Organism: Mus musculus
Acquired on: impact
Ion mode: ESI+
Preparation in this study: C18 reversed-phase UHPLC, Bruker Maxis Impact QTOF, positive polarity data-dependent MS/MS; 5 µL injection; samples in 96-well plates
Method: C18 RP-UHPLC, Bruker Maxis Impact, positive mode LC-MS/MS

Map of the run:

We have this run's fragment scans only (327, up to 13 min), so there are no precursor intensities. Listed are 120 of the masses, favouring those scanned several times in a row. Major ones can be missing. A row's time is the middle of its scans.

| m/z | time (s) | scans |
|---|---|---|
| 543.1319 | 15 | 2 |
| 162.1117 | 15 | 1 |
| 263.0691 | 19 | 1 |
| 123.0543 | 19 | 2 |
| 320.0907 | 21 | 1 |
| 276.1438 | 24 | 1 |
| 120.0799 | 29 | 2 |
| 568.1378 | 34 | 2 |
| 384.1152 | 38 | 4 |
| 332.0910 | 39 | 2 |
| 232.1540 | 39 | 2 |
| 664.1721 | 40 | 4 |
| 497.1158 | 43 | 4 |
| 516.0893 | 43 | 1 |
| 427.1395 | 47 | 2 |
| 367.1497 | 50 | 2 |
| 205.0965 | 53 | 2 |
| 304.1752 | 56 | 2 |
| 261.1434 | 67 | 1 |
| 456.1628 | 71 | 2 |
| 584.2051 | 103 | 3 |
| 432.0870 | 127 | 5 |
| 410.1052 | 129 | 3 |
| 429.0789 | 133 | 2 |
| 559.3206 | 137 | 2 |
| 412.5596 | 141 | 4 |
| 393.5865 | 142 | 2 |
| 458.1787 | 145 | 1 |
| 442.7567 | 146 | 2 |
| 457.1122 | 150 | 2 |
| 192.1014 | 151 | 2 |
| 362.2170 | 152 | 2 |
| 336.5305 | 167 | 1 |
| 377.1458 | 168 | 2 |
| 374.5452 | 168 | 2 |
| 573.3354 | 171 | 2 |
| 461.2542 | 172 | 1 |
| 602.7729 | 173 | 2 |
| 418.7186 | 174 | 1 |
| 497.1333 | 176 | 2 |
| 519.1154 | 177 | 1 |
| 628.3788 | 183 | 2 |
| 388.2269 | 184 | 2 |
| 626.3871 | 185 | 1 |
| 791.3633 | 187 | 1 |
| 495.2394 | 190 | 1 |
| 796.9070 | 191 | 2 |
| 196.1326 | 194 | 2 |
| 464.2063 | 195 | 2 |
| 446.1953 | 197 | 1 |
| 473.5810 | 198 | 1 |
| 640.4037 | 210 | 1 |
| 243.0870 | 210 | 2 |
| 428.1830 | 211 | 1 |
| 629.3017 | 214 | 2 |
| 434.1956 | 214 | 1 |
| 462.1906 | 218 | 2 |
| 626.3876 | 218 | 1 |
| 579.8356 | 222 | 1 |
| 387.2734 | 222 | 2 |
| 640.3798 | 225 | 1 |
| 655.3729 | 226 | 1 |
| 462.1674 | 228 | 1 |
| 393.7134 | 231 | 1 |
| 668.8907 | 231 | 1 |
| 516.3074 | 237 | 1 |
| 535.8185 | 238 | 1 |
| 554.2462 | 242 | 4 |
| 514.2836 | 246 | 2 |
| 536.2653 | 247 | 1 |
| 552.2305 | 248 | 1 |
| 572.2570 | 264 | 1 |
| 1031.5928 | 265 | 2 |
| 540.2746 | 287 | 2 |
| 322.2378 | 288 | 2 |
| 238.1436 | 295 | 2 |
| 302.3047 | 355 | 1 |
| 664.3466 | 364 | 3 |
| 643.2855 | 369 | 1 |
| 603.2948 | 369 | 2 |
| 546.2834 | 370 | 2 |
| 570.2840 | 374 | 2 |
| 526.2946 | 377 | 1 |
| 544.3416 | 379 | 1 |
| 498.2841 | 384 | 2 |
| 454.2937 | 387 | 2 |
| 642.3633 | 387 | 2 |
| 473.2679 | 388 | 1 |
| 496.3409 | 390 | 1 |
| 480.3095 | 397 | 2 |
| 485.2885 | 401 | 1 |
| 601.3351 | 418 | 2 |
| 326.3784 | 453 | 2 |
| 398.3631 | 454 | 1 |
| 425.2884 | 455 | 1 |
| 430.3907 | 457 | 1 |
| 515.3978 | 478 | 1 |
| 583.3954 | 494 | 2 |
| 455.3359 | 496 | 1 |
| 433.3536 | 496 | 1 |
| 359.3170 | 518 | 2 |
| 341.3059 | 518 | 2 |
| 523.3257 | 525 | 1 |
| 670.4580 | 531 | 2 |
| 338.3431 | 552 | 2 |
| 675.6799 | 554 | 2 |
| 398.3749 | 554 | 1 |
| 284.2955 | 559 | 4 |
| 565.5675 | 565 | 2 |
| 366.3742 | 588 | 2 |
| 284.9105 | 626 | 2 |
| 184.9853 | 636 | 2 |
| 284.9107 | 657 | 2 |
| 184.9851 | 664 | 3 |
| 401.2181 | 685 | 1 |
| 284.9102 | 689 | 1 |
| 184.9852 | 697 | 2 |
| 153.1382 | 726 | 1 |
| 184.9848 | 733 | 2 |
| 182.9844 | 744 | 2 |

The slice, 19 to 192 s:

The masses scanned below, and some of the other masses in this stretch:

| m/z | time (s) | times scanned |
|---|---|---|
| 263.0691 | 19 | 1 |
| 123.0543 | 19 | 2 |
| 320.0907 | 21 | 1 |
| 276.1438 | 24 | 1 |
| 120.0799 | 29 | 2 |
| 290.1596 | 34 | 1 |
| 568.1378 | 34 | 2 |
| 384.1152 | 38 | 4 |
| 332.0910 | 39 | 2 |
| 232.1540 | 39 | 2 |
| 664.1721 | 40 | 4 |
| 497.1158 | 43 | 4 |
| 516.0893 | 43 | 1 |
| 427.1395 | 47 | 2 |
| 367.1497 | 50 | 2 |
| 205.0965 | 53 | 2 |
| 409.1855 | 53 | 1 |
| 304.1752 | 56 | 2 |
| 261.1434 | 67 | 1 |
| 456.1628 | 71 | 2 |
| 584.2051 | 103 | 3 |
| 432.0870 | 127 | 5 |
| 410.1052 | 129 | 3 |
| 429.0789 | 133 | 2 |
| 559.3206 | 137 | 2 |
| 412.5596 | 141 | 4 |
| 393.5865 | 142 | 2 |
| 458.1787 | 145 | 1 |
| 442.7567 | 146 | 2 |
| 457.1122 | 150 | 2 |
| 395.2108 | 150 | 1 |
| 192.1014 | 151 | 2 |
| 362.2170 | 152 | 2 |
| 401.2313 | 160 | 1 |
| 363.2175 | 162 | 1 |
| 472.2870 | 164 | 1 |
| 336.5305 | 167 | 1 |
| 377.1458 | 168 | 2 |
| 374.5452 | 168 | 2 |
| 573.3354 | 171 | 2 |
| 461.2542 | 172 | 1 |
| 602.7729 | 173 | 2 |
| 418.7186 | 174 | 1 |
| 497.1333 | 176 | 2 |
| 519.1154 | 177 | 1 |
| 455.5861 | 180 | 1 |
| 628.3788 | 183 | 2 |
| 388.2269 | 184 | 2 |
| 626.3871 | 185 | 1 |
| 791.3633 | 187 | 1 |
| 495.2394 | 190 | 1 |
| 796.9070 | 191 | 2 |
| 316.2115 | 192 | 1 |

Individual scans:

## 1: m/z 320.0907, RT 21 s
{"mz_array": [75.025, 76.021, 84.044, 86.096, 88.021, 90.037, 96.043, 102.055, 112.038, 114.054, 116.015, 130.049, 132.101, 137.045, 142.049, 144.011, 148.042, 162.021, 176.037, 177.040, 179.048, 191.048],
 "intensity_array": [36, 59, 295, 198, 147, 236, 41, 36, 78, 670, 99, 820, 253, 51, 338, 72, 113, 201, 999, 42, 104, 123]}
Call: Ion formula probably C11H18N3O6S+. Likely class: Carboxylic acids and derivatives.
Possible structures for C11H17N3O6S [M+H]+ (probability):
NC(CSCN1C(=O)CCC1C(=O)O)C(=O)NCC(=O)O: 15%
something else: 85%

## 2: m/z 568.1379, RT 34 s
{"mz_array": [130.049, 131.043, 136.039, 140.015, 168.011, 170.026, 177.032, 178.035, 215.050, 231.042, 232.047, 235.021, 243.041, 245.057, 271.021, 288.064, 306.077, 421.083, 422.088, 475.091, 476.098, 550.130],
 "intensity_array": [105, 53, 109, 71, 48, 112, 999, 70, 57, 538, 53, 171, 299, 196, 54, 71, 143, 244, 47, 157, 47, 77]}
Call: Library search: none. Ranked ion formulas (unconfirmed): C27H26N3O9S+, score 0.13.

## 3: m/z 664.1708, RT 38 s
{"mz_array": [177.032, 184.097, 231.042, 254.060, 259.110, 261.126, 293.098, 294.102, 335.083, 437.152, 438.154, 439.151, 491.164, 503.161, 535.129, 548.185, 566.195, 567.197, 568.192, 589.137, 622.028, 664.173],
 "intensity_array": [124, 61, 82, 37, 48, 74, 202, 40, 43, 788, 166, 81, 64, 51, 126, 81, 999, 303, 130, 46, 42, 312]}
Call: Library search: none. No confident formula. Losses from the precursor: H3PO4 to 566.195, C5H7NO3 to 535.129.

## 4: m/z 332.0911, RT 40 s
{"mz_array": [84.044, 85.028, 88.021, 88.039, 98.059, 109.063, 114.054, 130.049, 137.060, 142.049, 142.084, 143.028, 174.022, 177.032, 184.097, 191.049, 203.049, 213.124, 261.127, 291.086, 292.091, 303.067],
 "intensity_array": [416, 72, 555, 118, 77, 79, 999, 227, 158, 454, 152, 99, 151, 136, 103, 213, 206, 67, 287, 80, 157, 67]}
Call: Ion C12H18N3O6S+, likely [M+H]+ of C12H17N3O6S; structure open. A better scan would help confirm this.

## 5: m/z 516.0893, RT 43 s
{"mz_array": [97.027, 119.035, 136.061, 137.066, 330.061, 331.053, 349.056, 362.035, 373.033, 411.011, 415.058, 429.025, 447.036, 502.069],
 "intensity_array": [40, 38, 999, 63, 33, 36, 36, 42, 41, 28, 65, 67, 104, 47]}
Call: Tentatively CC(O)C(O)COP(=O)(O)OP(=O)(O)OCC1OC(n2cnc3c(N)ncnc32)C(O)C1O (C14H23N5O12P2, [M+H]+).
Possible structures for C14H23N5O12P2 [M+H]+ (probability):
CC(O)C(O)COP(=O)(O)OP(=O)(O)OCC1OC(n2cnc3c(N)ncnc32)C(O)C1O: 50%
something else: 50%

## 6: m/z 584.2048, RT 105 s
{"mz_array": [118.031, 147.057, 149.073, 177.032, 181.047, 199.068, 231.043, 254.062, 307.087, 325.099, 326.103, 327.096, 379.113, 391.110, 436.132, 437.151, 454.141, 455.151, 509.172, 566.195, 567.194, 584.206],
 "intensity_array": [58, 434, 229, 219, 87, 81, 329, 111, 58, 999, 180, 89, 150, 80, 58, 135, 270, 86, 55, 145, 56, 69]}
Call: Ion formula probably C21H38N5O10S2+.

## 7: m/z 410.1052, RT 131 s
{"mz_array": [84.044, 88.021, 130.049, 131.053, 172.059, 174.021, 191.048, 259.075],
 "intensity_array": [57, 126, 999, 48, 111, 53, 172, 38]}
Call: Ion formula probably C14H24N3O7S2+. Likely class: Carboxylic acids and derivatives.
Possible structures for C14H23N3O7S2 [M+H]+ (probability):
CSCSCC(NC(=O)CCC(NC(C)=O)C(=O)O)C(=O)NCC(=O)O (in silico): 12%
something else: 88%

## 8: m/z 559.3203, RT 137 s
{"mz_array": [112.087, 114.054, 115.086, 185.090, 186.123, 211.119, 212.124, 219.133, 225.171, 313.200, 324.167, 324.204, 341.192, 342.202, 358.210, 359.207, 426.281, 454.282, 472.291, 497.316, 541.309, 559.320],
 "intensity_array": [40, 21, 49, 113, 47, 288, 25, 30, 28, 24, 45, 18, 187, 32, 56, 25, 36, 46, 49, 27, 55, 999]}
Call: Ion C23H43N8O8+, likely [M+H]+ of C23H42N8O8; structure open.

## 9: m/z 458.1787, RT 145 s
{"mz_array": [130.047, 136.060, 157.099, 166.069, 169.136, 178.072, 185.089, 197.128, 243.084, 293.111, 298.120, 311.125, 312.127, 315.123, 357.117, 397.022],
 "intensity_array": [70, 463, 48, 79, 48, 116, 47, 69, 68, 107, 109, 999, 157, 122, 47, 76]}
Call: Tentatively 5,10-Methylenetetrahydrofolate, Nc1nc2c(c(=O)[nH]1)N1CN(c3ccc(C(=O)NC(CCC(=O)O)C(=O)O)cc3)CC1CN2 (C20H23N7O6, [M+H]+).
Possible structures for C20H23N7O6 [M+H]+ (probability):
5,10-Methylenetetrahydrofolate, Nc1nc2c(c(=O)[nH]1)N1CN(c3ccc(C(=O)NC(CCC(=O)O)C(=O)O)cc3)CC1CN2: 58%
CN(CC1CN=c2nc(N)[nH]c(=O)c2=N1)c1ccc(C(=O)NC(CCC(=O)O)C(=O)O)cc1: 7%
something else: 35%

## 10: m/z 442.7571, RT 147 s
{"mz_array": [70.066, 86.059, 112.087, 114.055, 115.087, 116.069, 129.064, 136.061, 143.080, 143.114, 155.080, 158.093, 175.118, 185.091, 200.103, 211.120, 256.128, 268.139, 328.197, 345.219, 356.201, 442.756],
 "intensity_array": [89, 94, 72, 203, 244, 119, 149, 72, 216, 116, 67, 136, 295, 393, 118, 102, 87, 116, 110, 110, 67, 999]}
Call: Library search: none. No confident formula. Small ions: 116.069 C5H10NO2+, 115.087 C5H11N2O+, 114.055 C5H8NO2+, 86.059 C4H8NO+.

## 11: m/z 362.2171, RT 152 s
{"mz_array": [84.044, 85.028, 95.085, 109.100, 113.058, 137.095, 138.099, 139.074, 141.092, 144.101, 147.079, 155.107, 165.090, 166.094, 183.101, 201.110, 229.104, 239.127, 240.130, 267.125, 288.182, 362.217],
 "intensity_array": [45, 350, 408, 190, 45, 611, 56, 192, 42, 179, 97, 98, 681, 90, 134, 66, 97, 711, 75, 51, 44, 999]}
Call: Ion formula C17H32NO7+; adduct and structure open. Likely class: Fatty Acyls.

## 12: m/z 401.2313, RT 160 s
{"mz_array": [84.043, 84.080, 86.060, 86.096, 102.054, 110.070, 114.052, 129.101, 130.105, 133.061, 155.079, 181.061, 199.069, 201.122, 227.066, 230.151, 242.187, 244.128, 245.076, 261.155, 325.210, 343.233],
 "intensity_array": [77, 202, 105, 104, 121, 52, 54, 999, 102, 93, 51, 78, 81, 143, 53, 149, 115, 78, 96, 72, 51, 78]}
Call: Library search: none. No confident formula. Small ions: 102.054 C4H8NO2+, 86.096 C5H12N+, 86.060 C4H8NO+, 84.080 C5H10N+. Often a marker: 84.080 (lysine or pipecolate immonium); isomers are possible.

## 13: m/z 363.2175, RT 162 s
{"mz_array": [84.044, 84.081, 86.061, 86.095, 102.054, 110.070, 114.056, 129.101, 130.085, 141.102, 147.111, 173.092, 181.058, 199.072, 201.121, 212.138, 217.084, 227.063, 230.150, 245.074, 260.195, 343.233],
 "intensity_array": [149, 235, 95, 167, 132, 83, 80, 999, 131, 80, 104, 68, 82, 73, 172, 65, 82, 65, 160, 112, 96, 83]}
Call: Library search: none. No confident formula. Small ions: 102.054 C4H8NO2+, 86.095 C5H12N+, 86.061 C4H8NO+, 84.081 C5H10N+, 84.044 C4H6NO+. Often a marker: 86.095 (leucine or isoleucine immonium), 84.081 (lysine or pipecolate immonium); isomers are possible.

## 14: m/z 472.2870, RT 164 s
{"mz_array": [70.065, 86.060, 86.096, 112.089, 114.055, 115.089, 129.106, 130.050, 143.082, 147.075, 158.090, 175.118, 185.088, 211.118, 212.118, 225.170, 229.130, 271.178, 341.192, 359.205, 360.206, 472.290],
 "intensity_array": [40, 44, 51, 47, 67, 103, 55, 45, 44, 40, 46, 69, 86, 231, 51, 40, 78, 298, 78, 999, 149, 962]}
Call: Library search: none. No confident formula. Small ions: 114.055 C5H8NO2+, 86.096 C5H12N+.

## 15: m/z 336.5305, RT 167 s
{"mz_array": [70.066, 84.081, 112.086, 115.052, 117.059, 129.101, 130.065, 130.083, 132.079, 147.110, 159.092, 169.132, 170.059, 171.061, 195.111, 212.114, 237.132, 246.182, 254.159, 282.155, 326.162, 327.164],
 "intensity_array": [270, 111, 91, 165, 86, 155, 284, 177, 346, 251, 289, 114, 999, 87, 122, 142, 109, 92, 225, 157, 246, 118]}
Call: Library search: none. No confident formula. Small ions: 130.065 C9H8N+, 84.081 C5H10N+, 70.066 C4H8N+. Often a marker: 130.065 (indole methylene), 70.066 (proline immonium); isomers are possible.

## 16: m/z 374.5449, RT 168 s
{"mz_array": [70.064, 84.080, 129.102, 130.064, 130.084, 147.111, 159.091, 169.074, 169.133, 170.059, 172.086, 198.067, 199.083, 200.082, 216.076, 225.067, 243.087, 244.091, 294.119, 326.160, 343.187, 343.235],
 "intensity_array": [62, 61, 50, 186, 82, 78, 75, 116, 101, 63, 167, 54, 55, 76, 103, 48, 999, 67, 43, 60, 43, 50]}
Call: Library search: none. No confident formula. Small ions: 147.111 C6H15N2O2+, 130.064 C9H8N+, 84.080 C5H10N+, 70.064 C4H8N+. Often a marker: 130.064 (indole methylene); isomers are possible.

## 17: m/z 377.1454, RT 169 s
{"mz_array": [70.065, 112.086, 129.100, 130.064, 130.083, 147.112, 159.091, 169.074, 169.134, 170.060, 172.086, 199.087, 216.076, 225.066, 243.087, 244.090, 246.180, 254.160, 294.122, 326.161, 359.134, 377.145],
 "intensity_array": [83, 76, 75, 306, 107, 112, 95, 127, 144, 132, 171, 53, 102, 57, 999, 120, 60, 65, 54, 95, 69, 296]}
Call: [M+H]+ of C17H20N4O6, probably Riboflavin, Cc1cc2nc3c(=O)[nH]c(=O)nc-3n(CC(O)C(O)C(O)CO)c2cc1C. Likely class: Pteridines and derivatives.
Possible structures for C17H20N4O6 [M+H]+ (probability):
Riboflavin, Cc1cc2nc3c(=O)[nH]c(=O)nc-3n(CC(O)C(O)C(O)CO)c2cc1C: 78%
Cc1cc2nc(-c3nnco3)c(=O)n(CC(O)C(O)C(O)CO)c2cc1C: 6%
Cc1cc2nc3[nH]c(=O)n(CC(O)C(O)C(O)CO)c(=O)c3nc2cc1C: 4%
Cc1cccc2c1nc1c(=O)n(C)c(=O)nc-1n2CC(O)C(O)C(O)CO: 3%
something else: 9%

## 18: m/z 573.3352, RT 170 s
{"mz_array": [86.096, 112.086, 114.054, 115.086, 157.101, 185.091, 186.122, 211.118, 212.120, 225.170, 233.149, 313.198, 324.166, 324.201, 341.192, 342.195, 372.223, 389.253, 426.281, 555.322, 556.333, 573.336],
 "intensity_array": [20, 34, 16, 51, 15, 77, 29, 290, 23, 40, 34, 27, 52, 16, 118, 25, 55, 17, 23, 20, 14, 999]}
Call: Ion C24H45N8O8+, likely [M+H]+ of C24H44N8O8; structure open.

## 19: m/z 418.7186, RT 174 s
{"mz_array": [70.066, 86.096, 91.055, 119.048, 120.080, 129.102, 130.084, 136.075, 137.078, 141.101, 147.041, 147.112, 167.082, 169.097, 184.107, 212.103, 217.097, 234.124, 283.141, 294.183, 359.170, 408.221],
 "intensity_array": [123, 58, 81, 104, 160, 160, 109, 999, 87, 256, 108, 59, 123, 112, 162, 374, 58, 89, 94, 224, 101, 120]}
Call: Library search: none. No confident formula. Small ions: 120.080 C8H10N+, 91.055 C7H7+, 86.096 C5H12N+, 70.066 C4H8N+. Often a marker: 120.080 (phenylalanine immonium); isomers are possible.

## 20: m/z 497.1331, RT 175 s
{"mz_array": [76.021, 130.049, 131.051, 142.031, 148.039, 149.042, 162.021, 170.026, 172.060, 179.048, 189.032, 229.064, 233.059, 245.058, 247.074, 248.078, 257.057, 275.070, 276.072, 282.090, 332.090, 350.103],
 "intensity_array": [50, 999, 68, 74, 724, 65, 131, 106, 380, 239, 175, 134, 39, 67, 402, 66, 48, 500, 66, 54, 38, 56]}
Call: Ion C20H25N4O9S+, likely [M+H]+ of C20H24N4O9S; structure open. Likely class: Carboxylic acids and derivatives.
Possible structures for C20H24N4O9S [M+H]+ (probability):
CC(=O)NC(CCC(=O)NC(CSC(=O)c1ccccc1NC=O)C(=O)NCC(=O)O)C(=O)O (in silico): 10%
something else: 90%

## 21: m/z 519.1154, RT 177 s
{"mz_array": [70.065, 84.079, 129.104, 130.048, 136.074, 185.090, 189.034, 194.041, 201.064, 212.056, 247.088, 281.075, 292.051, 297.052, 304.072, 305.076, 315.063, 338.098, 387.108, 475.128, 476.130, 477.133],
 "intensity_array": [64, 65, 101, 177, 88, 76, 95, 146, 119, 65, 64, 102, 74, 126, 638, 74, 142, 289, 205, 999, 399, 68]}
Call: Comes out with scan 20, and together they fit one molecule, C20H24N4O9S, as [M+H]+ there and [M+Na]+ here. That would make the ion C20H24N4NaO9S+.

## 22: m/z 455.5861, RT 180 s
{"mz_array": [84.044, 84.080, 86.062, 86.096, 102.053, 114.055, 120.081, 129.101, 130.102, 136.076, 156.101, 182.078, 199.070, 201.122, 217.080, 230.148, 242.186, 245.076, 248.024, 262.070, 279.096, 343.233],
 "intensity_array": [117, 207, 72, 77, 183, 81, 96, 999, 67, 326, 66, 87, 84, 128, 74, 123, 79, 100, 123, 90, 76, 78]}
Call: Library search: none. No confident formula. Small ions: 120.081 C8H10N+, 114.055 C5H8NO2+, 102.053 C4H8NO2+, 84.080 C5H10N+, 84.044 C4H6NO+. Often a marker: 84.080 (lysine or pipecolate immonium); isomers are possible.

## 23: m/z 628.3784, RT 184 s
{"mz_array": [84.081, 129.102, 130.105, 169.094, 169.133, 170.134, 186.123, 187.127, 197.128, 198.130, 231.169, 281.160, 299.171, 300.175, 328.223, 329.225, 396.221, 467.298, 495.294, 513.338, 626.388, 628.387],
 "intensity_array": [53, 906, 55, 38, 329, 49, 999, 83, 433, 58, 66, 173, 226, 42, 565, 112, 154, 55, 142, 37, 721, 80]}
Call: Ion C27H50N9O8+, likely [M+H]+ of C27H49N9O8; structure open. A better scan would help confirm this.

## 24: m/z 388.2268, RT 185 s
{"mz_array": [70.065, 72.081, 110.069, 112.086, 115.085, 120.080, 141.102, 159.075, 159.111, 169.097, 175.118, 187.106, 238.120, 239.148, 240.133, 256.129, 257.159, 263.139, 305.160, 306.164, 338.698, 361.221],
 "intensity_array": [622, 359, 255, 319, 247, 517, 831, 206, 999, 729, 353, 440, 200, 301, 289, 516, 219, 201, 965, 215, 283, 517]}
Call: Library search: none. No confident formula. Small ions: 120.080 C8H10N+, 115.085 C5H11N2O+, 72.081 C4H10N+, 70.065 C4H8N+. Often a marker: 120.080 (phenylalanine immonium), 70.065 (proline immonium); isomers are possible.

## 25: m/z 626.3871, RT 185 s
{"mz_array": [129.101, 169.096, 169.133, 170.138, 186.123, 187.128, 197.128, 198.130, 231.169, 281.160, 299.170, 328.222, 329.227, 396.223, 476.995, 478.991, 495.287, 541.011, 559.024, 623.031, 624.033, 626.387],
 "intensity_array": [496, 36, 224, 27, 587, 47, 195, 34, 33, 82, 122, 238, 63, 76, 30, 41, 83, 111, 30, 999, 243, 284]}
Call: Ion C29H52N7O8+, likely [M+H]+ of C29H51N7O8; structure open.

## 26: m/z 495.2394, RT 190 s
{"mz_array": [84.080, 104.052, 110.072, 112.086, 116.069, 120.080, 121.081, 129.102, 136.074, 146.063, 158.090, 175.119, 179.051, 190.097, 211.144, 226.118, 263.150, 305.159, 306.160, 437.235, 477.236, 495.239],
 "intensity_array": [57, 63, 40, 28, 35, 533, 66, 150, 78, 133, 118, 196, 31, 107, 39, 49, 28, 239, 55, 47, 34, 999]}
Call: Ion C22H35N6O5S+, likely [M+H]+ of C22H34N6O5S; structure open.
Possible structures for C22H34N6O5S [M+H]+ (probability):
CSCCC(NC(C)=O)C(=O)NC(Cc1ccccc1)C(=O)NC(CCCNC(=N)N)C(=O)O (in silico): 12%
something else: 88%

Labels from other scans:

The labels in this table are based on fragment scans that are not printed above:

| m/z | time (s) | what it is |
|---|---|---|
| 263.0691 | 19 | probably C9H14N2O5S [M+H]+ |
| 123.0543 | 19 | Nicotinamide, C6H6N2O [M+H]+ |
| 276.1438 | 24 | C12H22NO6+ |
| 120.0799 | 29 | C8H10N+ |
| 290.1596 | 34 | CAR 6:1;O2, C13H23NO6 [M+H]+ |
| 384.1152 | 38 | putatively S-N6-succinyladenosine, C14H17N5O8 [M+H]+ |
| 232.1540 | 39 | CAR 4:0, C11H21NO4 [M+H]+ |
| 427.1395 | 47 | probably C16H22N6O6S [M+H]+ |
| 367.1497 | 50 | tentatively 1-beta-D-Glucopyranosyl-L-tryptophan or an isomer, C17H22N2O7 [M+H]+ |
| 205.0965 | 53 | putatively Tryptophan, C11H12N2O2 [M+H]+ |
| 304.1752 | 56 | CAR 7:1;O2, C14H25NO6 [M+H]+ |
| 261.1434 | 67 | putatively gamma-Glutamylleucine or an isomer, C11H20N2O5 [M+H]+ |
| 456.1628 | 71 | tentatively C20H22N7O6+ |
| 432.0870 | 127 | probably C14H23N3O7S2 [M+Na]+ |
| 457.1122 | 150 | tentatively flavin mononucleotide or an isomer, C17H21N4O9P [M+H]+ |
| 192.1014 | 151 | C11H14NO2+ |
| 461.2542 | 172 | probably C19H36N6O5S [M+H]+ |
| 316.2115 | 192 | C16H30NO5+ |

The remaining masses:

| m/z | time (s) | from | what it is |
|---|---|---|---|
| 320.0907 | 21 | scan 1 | tentatively C11H18N3O6S+ |
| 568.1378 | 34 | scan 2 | unknown |
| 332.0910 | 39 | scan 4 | probably C12H17N3O6S [M+H]+ |
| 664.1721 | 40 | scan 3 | unknown |
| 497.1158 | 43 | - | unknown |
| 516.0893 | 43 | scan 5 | tentatively CC(O)C(O)COP(=O)(O)OP(=O)(O)OCC1OC(n2cnc3c(N)ncnc32)C(O)C1O, C14H23N5O12P2 [M+H]+ |
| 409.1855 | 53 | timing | probably [2M+H]+ of the molecule that gives 205.0965 (putatively Tryptophan) |
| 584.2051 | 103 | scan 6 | tentatively C21H38N5O10S2+ |
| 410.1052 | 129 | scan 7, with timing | probably [M+H]+ of the molecule that gives 432.0870 (C14H23N3O7S2) |
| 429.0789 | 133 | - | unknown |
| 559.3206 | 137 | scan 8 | probably C23H42N8O8 [M+H]+ |
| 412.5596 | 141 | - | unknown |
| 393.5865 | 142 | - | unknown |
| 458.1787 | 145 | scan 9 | tentatively 5,10-Methylenetetrahydrofolate, C20H23N7O6 [M+H]+ |
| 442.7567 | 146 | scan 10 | unknown |
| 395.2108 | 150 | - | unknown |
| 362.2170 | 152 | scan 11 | C17H32NO7+ |
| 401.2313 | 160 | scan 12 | unknown |
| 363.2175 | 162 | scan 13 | unknown |
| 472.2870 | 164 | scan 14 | unknown |
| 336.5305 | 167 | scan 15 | unknown |
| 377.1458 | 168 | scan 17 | likely Riboflavin, C17H20N4O6 [M+H]+ |
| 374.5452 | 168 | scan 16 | unknown |
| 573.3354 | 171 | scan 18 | probably C24H44N8O8 [M+H]+ |
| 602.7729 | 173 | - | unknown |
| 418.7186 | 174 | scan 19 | unknown |
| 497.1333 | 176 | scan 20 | probably C20H24N4O9S [M+H]+ |
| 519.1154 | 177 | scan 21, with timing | probably [M+Na]+ of the molecule that gives 497.1333 (C20H24N4O9S) |
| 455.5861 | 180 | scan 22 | unknown |
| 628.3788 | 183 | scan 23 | probably C27H49N9O8 [M+H]+ |
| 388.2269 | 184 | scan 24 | unknown |
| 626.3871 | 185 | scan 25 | probably C29H51N7O8 [M+H]+ |
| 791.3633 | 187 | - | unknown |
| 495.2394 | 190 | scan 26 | probably C22H34N6O5S [M+H]+ |
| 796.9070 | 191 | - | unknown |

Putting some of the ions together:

- At 53 s, 2 masses probably come from one molecule, putatively Tryptophan (C11H12N2O2): 205.0965 [M+H]+ and 409.1855 [2M+H]+.
- At 127 s, 2 masses probably come from one molecule, C14H23N3O7S2: 432.0870 [M+Na]+ and 410.1052 [M+H]+.
- At 176 s, 2 masses probably come from one molecule, C20H24N4O9S: 497.1333 [M+H]+ and 519.1154 [M+Na]+.